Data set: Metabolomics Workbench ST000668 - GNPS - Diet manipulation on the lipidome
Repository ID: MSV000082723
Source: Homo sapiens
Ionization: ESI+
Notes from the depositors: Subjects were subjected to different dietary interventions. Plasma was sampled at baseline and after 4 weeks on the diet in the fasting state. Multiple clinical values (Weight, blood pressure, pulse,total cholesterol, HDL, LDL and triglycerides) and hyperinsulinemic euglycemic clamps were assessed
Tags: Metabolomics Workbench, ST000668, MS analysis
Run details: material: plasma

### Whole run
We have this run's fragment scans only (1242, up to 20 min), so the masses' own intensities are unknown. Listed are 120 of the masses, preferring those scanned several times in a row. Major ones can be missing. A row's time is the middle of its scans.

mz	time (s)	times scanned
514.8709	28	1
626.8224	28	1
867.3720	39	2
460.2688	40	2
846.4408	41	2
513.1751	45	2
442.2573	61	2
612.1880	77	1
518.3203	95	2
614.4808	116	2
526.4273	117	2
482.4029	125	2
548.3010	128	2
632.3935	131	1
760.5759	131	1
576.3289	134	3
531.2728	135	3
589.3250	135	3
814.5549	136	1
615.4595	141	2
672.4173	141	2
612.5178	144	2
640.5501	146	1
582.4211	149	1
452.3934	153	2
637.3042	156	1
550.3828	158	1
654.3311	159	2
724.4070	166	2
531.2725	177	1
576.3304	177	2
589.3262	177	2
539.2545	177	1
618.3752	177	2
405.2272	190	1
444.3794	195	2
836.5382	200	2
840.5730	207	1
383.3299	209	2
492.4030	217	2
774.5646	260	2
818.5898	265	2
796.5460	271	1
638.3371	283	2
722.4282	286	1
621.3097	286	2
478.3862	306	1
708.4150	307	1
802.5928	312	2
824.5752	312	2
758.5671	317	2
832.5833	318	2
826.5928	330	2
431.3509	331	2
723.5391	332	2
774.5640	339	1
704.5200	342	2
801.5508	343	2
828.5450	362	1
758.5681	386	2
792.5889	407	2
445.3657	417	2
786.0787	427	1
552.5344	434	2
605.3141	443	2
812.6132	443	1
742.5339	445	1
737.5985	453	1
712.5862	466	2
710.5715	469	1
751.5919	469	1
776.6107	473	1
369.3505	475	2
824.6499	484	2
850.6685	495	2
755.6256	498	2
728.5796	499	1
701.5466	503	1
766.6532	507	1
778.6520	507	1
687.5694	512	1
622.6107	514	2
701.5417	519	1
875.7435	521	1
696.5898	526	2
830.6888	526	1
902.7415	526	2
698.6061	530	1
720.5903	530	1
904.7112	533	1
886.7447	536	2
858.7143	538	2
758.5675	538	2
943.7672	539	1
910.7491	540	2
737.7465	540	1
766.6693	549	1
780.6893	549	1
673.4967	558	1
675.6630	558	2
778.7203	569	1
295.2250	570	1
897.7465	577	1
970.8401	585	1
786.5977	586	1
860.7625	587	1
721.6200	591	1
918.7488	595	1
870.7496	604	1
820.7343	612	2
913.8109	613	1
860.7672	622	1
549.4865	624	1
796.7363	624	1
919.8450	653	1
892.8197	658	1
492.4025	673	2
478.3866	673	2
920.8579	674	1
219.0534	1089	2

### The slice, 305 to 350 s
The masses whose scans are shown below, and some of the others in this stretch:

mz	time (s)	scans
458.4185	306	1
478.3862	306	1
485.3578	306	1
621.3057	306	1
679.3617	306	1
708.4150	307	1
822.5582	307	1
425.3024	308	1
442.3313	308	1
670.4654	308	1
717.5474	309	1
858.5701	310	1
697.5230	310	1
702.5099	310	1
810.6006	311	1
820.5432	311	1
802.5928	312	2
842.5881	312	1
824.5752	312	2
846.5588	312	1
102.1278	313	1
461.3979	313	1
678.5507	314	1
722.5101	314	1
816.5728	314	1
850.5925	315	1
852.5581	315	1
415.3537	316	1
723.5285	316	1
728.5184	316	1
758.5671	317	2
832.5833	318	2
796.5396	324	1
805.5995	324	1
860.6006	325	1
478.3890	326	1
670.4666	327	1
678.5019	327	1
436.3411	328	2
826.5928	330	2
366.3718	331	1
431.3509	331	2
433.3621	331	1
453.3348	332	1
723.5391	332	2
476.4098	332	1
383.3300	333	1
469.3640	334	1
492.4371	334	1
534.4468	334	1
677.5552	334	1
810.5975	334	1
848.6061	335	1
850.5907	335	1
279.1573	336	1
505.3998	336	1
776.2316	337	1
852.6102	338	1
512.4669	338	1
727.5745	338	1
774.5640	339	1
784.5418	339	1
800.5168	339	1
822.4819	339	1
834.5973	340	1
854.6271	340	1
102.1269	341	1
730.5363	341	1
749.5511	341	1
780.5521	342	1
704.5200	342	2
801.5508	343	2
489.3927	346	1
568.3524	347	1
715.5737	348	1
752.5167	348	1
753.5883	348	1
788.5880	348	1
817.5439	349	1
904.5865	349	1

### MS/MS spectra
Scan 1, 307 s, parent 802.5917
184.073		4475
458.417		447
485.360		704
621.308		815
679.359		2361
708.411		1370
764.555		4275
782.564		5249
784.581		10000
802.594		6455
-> Tentatively the lipid PC 36:2;O (C44H84NO9P, [M+H]+). Estimated probability 0.59.
Peaks: 184.073 = C5H15NO4P+; 458.417 = C27H56NO4+; 485.360 = C24H54O7P+; 784.581 = C44H83NO8P+ (H2O lost); 802.594 = C44H85NO9P+ precursor

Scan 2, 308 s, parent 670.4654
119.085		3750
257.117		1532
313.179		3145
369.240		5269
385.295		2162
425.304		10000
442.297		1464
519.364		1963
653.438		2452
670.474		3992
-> Precursor loses NH3 to 653.438. Formula candidates: C40H64NO7+ 0.70. Assuming C40H64NO7+: peaks explained: 653.438 C40H61O7+, 519.364 C31H51O6+, 442.297 C27H40NO4+, 425.304 C28H41O3+, 385.295 C22H41O5+, 369.240 C24H33O3+, 313.179 C20H25O3+, 257.117 C16H17O3+, 119.085 C9H11+. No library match.

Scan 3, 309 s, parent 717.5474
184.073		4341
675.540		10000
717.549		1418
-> Ion C39H78N2O7P+, likely [M+H]+ of C39H77N2O7P; structure open. Estimated probability 0.79.
Peaks: 184.073 = C5H15NO4P+; 675.540 = C37H76N2O6P+ (C2H2O lost); 717.549 = C39H78N2O7P+ precursor

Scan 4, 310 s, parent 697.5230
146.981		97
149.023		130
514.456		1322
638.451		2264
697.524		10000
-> Lipid SM 32:1;O2 (C37H75N2O6P, [M+Na]+); chains and positions are not fixed. Estimated probability 0.95.
Peaks: 146.981 = C2H5NaO4P+; 638.451 = C34H66NNaO6P+ (C3H9N lost); 697.524 = C37H75N2NaO6P+ precursor

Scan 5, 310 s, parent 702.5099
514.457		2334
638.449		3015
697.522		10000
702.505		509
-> Best ion formula, uncertain: C38H73NO8P+. A better scan would help confirm this. Some main peaks are unassigned, so the spectrum may be mixed.

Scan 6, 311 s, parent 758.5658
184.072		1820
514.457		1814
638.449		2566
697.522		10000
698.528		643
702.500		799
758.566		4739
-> Ion C42H81NO8P+, likely [M+H]+ of C42H80NO8P; structure open.

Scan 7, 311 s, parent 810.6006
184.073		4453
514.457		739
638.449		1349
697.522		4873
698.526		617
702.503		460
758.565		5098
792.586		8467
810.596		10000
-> phosphatidylcholine; PC 38:4; C46H84NO8P; [M+H]+. Only the total of carbons and double bonds is known.
Peaks: 184.073 = C5H15NO4P+; 638.449 = C36H65NO6P+ (C10H20O2 lost); 702.503 = C38H73NO8P+ (C8H12 lost); 758.565 = C42H81NO8P+ (C4H4 lost); 792.586 = C46H83NO7P+ (H2O lost); 810.596 = C46H85NO8P+ precursor

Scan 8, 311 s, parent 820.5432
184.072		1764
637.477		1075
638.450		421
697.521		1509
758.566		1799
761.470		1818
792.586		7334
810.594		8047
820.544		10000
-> Best ion formula, uncertain: C44H80NNaO9P+.

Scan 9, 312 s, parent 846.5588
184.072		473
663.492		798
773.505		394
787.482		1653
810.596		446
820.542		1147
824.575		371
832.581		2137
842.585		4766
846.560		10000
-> Comes out with scan 1, and together they fit one molecule, C44H84NO9P, as [M+H]+ there and [M+2Na-H]+ here. Going by this scan only: Best ion formula, uncertain: C46H82NNaO9P+.

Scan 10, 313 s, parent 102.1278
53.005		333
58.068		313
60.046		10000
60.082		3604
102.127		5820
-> Best ion formula, uncertain: C6H16N+.

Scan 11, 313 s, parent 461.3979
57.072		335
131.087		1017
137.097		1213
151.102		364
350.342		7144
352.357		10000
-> Best ion formula, uncertain: C30H53O3+. A better scan would help confirm this. Some main peaks are unassigned, so the spectrum may be mixed.

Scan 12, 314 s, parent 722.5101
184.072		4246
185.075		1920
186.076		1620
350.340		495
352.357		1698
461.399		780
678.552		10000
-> Best ion formula, uncertain: C41H73NO7P+. Some main peaks are unassigned, so the spectrum may be mixed.

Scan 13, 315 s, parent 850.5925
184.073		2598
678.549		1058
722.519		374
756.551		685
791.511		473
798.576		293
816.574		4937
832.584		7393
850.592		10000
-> Tentatively the lipid PC 40:6;O (C48H84NO9P, [M+H]+). Estimated probability 0.55.
Peaks: 184.073 = C5H15NO4P+; 756.551 = C42H79NO8P+ (C6H6O lost); 832.584 = C48H83NO8P+ (H2O lost); 850.592 = C48H85NO9P+ precursor

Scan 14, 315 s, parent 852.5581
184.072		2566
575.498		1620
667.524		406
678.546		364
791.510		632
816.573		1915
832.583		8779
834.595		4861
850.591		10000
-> Best ion formula, uncertain: C43H83NO13P+. Some main peaks are unassigned, so the spectrum may be mixed.

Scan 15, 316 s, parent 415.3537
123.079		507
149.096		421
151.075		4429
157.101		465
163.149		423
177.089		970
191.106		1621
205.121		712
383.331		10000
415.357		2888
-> Composition C28H47O2+; not identified further. Estimated probability 0.95.
Peaks: 123.079 = C8H11O+; 149.096 = C10H13O+; 151.075 = C9H11O2+; 157.101 = C12H13+; 177.089 = C11H13O2+; 191.106 = C12H15O2+; 205.121 = C13H17O2+; 383.331 = C27H43O+ (CH4O lost); 415.357 = C28H47O2+ precursor

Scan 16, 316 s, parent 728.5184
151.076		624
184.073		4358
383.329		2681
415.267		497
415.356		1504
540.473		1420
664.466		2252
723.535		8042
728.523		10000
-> Level 3: PC 32:3 | C40H74NO8P | [M+H]+. Sum composition; the individual chains are not resolved.
Peaks: 184.073 = C5H15NO4P+; 383.329 = C27H43O+; 415.356 = C28H47O2+; 664.466 = C38H67NO6P+; 728.523 = C40H75NO8P+ precursor

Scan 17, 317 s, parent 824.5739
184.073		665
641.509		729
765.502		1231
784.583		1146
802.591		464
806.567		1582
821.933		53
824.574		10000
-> Appears at about the same time as scan 1, and together they fit one molecule, C44H84NO9P, as [M+H]+ there and [M+Na]+ here. Without that clue: Precursor loses H2O to 806.567, C3H9N to 765.502. No formula scored well. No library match.

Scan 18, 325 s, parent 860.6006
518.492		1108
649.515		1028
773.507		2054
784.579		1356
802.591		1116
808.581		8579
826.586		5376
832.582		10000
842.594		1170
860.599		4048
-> Tentatively the lipid Hex2Cer 34:2;O2 (C46H85NO13, [M+H]+). A better scan would help confirm this. Estimated probability 0.69.
Peaks: 518.492 = C34H64NO2+; 649.515 = C43H69O4+; 773.507 = C41H73O13+ (C5H13N lost); 784.579 = C40H82NO13+ (C6H4 lost); 808.581 = C42H82NO13+ (C4H4 lost); 832.582 = C44H82NO13+ (C2H4 lost); 842.594 = C46H84NO12+ (H2O lost); 860.599 = C46H86NO13+ precursor

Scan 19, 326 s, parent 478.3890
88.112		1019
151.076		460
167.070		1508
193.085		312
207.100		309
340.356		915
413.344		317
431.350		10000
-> Best ion formula, uncertain: C29H52NO4+. A better scan would help confirm this. Estimated probability 0.54.
Peaks: 88.112 = C5H14N+; 151.076 = C9H11O2+; 167.070 = C9H11O3+; 340.356 = C22H46NO+ (C7H6O3 lost); 431.350 = C28H47O3+ (CH5NO lost)

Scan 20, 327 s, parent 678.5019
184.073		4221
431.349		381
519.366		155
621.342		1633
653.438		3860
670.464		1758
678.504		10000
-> Lipid: PC 28:0 (C36H72NO8P, [M+H]+).
Peaks: 184.073 = C5H15NO4P+; 678.504 = C36H73NO8P+ precursor

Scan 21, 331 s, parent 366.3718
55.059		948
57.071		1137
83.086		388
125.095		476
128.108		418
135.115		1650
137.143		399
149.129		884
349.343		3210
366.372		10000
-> Composition C24H48NO+; not identified further. Estimated probability 0.99.
Peaks: 57.071 = C4H9+; 83.086 = C6H11+; 125.095 = C8H13O+; 349.343 = C24H45O+ (NH3 lost); 366.372 = C24H48NO+ precursor

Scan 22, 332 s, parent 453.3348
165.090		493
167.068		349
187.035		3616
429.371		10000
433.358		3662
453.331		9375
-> Best ion formula, uncertain: C28H46NaO3+. Another ion of the same compound would help confirm this. Some main peaks are unassigned, so the spectrum may be mixed.

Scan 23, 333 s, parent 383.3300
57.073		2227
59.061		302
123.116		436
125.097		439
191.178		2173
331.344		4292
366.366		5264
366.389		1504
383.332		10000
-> Low-mass fragments fit 123.116 C9H15+, 59.061 C2H7N2+. No formula scored well. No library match.

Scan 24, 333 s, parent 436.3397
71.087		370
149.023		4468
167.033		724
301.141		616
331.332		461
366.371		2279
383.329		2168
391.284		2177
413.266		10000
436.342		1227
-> Composition C26H46NO4+; not identified further. A better scan would help confirm this. Some main peaks are unassigned, so the spectrum may be mixed.

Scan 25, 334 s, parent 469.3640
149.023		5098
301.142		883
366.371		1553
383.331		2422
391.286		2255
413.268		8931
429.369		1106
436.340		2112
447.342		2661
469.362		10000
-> Composition C29H50NaO3+; not identified further. A better scan would help confirm this.

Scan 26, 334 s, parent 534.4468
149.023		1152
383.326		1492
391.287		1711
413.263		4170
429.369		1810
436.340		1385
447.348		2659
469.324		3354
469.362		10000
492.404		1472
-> Best ion formula, uncertain: C33H60NO4+. A better scan would help confirm this. Some main peaks are unassigned, so the spectrum may be mixed.

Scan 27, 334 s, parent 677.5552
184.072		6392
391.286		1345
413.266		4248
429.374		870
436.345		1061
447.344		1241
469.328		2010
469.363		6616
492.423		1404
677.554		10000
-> [M+H]+ of SM 32:0;O2, C37H77N2O6P (rule-based lipid annotation). Sum composition; the individual chains are not resolved.
Peaks: 184.072 = C5H15NO4P+; 469.363 = C24H54O6P+; 677.554 = C37H78N2O6P+ precursor

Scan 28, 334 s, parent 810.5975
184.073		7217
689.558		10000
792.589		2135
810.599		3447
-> PC 38:4, C46H84NO8P, [M+H]+; phosphatidylcholine by its class-specific fragments. Only the total of carbons and double bonds is known.
Peaks: 184.073 = C5H15NO4P+; 792.589 = C46H83NO7P+ (H2O lost); 810.599 = C46H85NO8P+ precursor

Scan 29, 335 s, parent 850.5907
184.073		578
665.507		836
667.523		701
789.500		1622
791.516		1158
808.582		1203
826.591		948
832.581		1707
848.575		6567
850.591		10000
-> Precursor loses H2O to 832.581, C2H2O to 808.582, C3H9N to 791.516. No formula scored well. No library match.

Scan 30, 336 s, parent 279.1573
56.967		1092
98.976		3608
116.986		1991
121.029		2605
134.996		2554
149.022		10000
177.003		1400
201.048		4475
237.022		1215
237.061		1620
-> Ion C16H23O4+, likely [M+H]+ of C16H22O4; structure open.

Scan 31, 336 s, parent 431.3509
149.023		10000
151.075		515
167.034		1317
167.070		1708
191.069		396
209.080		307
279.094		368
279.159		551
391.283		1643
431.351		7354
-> Best ion formula, uncertain: C28H47O3+. Estimated probability 0.71.
Peaks: 149.023 = C8H5O3+; 151.075 = C9H11O2+; 167.070 = C9H11O3+; 431.351 = C28H47O3+ precursor

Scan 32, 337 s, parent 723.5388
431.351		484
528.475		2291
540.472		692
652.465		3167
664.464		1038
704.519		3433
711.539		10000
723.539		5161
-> Lipid SM 34:2;O2 (C39H77N2O6P, [M+Na]+); chains and positions are not fixed. Estimated probability 0.92.
Peaks: 652.465 = C35H68NNaO6P+ (C4H9N lost); 664.464 = C36H68NNaO6P+ (C3H9N lost); 723.539 = C39H77N2NaO6P+ precursor

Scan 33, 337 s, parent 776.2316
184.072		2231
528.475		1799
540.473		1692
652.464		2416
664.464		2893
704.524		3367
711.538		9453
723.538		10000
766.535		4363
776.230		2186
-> Likely siloxane background ion. A better scan would help confirm this. Estimated probability 0.93.

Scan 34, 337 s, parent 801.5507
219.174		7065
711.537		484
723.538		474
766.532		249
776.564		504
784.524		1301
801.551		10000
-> Best ion formula, uncertain: C48H73N4O6+. Estimated probability 0.64.
Peaks: 219.174 = C15H23O+; 784.524 = C48H70N3O6+ (NH3 lost); 801.551 = C48H73N4O6+ precursor

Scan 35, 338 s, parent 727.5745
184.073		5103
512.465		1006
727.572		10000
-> Fragments are those of a sphingomyelin. Mass fits SM 36:3;O2, C41H79N2O6P, as [M+H]+. Sum composition; the individual chains are not resolved.
Peaks: 184.073 = C5H15NO4P+; 727.572 = C41H80N2O6P+ precursor

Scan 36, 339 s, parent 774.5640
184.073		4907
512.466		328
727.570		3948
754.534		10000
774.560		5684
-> Best ion formula, uncertain: C42H81NO9P+. A better scan would help confirm this.

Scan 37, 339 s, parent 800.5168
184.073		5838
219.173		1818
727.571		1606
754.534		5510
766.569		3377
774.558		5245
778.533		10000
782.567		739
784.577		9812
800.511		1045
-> Best ion formula, uncertain: C44H76NNaO8P+. Another ion of the same compound would help confirm this. Some main peaks are unassigned, so the spectrum may be mixed.

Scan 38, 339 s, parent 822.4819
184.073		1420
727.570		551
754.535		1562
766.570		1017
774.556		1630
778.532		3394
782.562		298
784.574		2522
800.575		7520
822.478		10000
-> Best ion formula, uncertain: C48H69KN3O6+. Another ion of the same compound would help confirm this. Some main peaks are unassigned, so the spectrum may be mixed.

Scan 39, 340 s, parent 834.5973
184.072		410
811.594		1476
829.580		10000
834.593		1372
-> Best ion formula, uncertain: C48H85NO8P+. Some main peaks are unassigned, so the spectrum may be mixed.

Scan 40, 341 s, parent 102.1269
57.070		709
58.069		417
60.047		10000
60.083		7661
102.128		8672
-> Best ion formula, uncertain: C6H16N+. Some main peaks are unassigned, so the spectrum may be mixed.

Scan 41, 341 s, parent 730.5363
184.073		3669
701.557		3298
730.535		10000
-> Ion C40H77NO8P+, likely [M+H]+ of C40H76NO8P; structure open. Estimated probability 0.82. Class: Glycerophospholipids. A better scan would help confirm this.
Peaks: 184.073 = C5H15NO4P+; 730.535 = C40H77NO8P+ precursor

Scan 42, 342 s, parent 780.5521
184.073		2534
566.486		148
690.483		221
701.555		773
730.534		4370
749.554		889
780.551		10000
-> Level 3: PC 36:5 | C44H78NO8P | [M+H]+.
Peaks: 184.073 = C5H15NO4P+; 690.483 = C40H69NO6P+ (C4H10O2 lost); 730.534 = C40H77NO8P+ (C4H2 lost); 780.551 = C44H79NO8P+ precursor

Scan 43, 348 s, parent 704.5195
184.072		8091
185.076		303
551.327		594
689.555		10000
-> Level 3: PC 30:1 | C38H74NO8P | [M+H]+. Only the total of carbons and double bonds is known.
Peaks: 184.072 = C5H15NO4P+

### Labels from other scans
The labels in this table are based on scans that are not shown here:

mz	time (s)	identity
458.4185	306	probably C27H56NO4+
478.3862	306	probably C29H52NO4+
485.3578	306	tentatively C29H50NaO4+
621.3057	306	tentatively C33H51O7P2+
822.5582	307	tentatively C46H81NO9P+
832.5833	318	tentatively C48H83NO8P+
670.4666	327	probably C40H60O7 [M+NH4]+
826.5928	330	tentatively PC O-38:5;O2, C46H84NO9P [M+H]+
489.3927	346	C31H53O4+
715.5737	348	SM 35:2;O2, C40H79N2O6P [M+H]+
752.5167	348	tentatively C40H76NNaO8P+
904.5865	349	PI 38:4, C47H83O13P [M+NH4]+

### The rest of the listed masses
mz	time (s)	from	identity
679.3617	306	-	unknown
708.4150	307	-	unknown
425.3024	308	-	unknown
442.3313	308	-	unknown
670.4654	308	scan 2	unknown
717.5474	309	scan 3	probably C39H77N2O7P [M+H]+
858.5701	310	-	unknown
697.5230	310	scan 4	SM 32:1;O2, C37H75N2O6P [M+Na]+
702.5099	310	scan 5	tentatively C38H73NO8P+ (the spectrum may be mixed)
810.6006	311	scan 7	PC 38:4, C46H84NO8P [M+H]+
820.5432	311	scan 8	tentatively C44H80NNaO9P+
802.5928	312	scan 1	tentatively PC 36:2;O, C44H84NO9P [M+H]+
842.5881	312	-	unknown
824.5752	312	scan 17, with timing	probably [M+Na]+ of the molecule that gives 802.5928 (tentatively PC 36:2;O)
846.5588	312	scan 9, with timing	tentatively C46H82NNaO9P+, though it may just be [M+2Na-H]+ of the molecule that gives 802.5928 (tentatively PC 36:2;O)
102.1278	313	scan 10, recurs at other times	tentatively C6H16N+ (perhaps background, or a peak's tail)
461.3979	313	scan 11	tentatively C30H53O3+ (the spectrum may be mixed)
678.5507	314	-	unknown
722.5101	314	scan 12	tentatively C41H73NO7P+ (the spectrum may be mixed)
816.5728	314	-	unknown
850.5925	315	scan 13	tentatively PC 40:6;O, C48H84NO9P [M+H]+
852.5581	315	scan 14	tentatively C43H83NO13P+ (the spectrum may be mixed)
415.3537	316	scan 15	C28H47O2+
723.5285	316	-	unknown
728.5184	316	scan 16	PC 32:3, C40H74NO8P [M+H]+
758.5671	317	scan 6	probably C42H80NO8P [M+H]+
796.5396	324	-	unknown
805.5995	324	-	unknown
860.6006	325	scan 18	tentatively Hex2Cer 34:2;O2, C46H85NO13 [M+H]+
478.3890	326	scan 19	tentatively C29H52NO4+
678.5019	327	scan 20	PC 28:0, C36H72NO8P [M+H]+
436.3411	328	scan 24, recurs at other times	probably C26H46NO4+ (the spectrum may be mixed) (perhaps background, or a peak's tail)
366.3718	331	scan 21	C24H48NO+
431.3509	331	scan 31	tentatively C28H47O3+
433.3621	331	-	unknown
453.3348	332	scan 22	tentatively C28H46NaO3+ (the spectrum may be mixed)
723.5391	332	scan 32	SM 34:2;O2, C39H77N2O6P [M+Na]+
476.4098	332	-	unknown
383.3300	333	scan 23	unknown
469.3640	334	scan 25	probably C29H50NaO3+
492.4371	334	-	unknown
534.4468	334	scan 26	tentatively C33H60NO4+ (the spectrum may be mixed)
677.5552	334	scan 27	SM 32:0;O2, C37H77N2O6P [M+H]+
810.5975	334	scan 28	PC 38:4, C46H84NO8P [M+H]+
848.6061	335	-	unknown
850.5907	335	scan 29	unknown
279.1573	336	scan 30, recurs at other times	probably C16H22O4 [M+H]+ (perhaps background, or a peak's tail)
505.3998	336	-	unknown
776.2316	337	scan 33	probably a siloxane background ion
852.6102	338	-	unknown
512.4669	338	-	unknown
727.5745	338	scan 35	SM 36:3;O2, C41H79N2O6P [M+H]+
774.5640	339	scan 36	tentatively C42H81NO9P+
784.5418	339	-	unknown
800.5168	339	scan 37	tentatively C44H76NNaO8P+ (the spectrum may be mixed)
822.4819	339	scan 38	tentatively C48H69KN3O6+ (the spectrum may be mixed)
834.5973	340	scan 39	tentatively C48H85NO8P+ (the spectrum may be mixed)
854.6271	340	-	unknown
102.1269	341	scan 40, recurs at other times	tentatively C6H16N+ (the spectrum may be mixed) (perhaps background, or a peak's tail)
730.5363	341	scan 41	probably C40H76NO8P [M+H]+
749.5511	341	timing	probably [M+Na]+ of the molecule that gives 727.5745 (SM 36:3;O2)
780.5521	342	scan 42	PC 36:5, C44H78NO8P [M+H]+
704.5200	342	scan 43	PC 30:1, C38H74NO8P [M+H]+
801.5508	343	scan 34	tentatively C48H73N4O6+
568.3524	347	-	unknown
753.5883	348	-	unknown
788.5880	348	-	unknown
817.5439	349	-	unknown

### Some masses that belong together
- At 312 s, 2 masses probably come from one molecule, tentatively PC 36:2;O (C44H84NO9P): 802.5928 [M+H]+ and 824.5752 [M+Na]+.
- At 338 s, 2 masses probably come from one molecule, SM 36:3;O2 (C41H79N2O6P): 727.5745 [M+H]+ and 749.5511 [M+Na]+.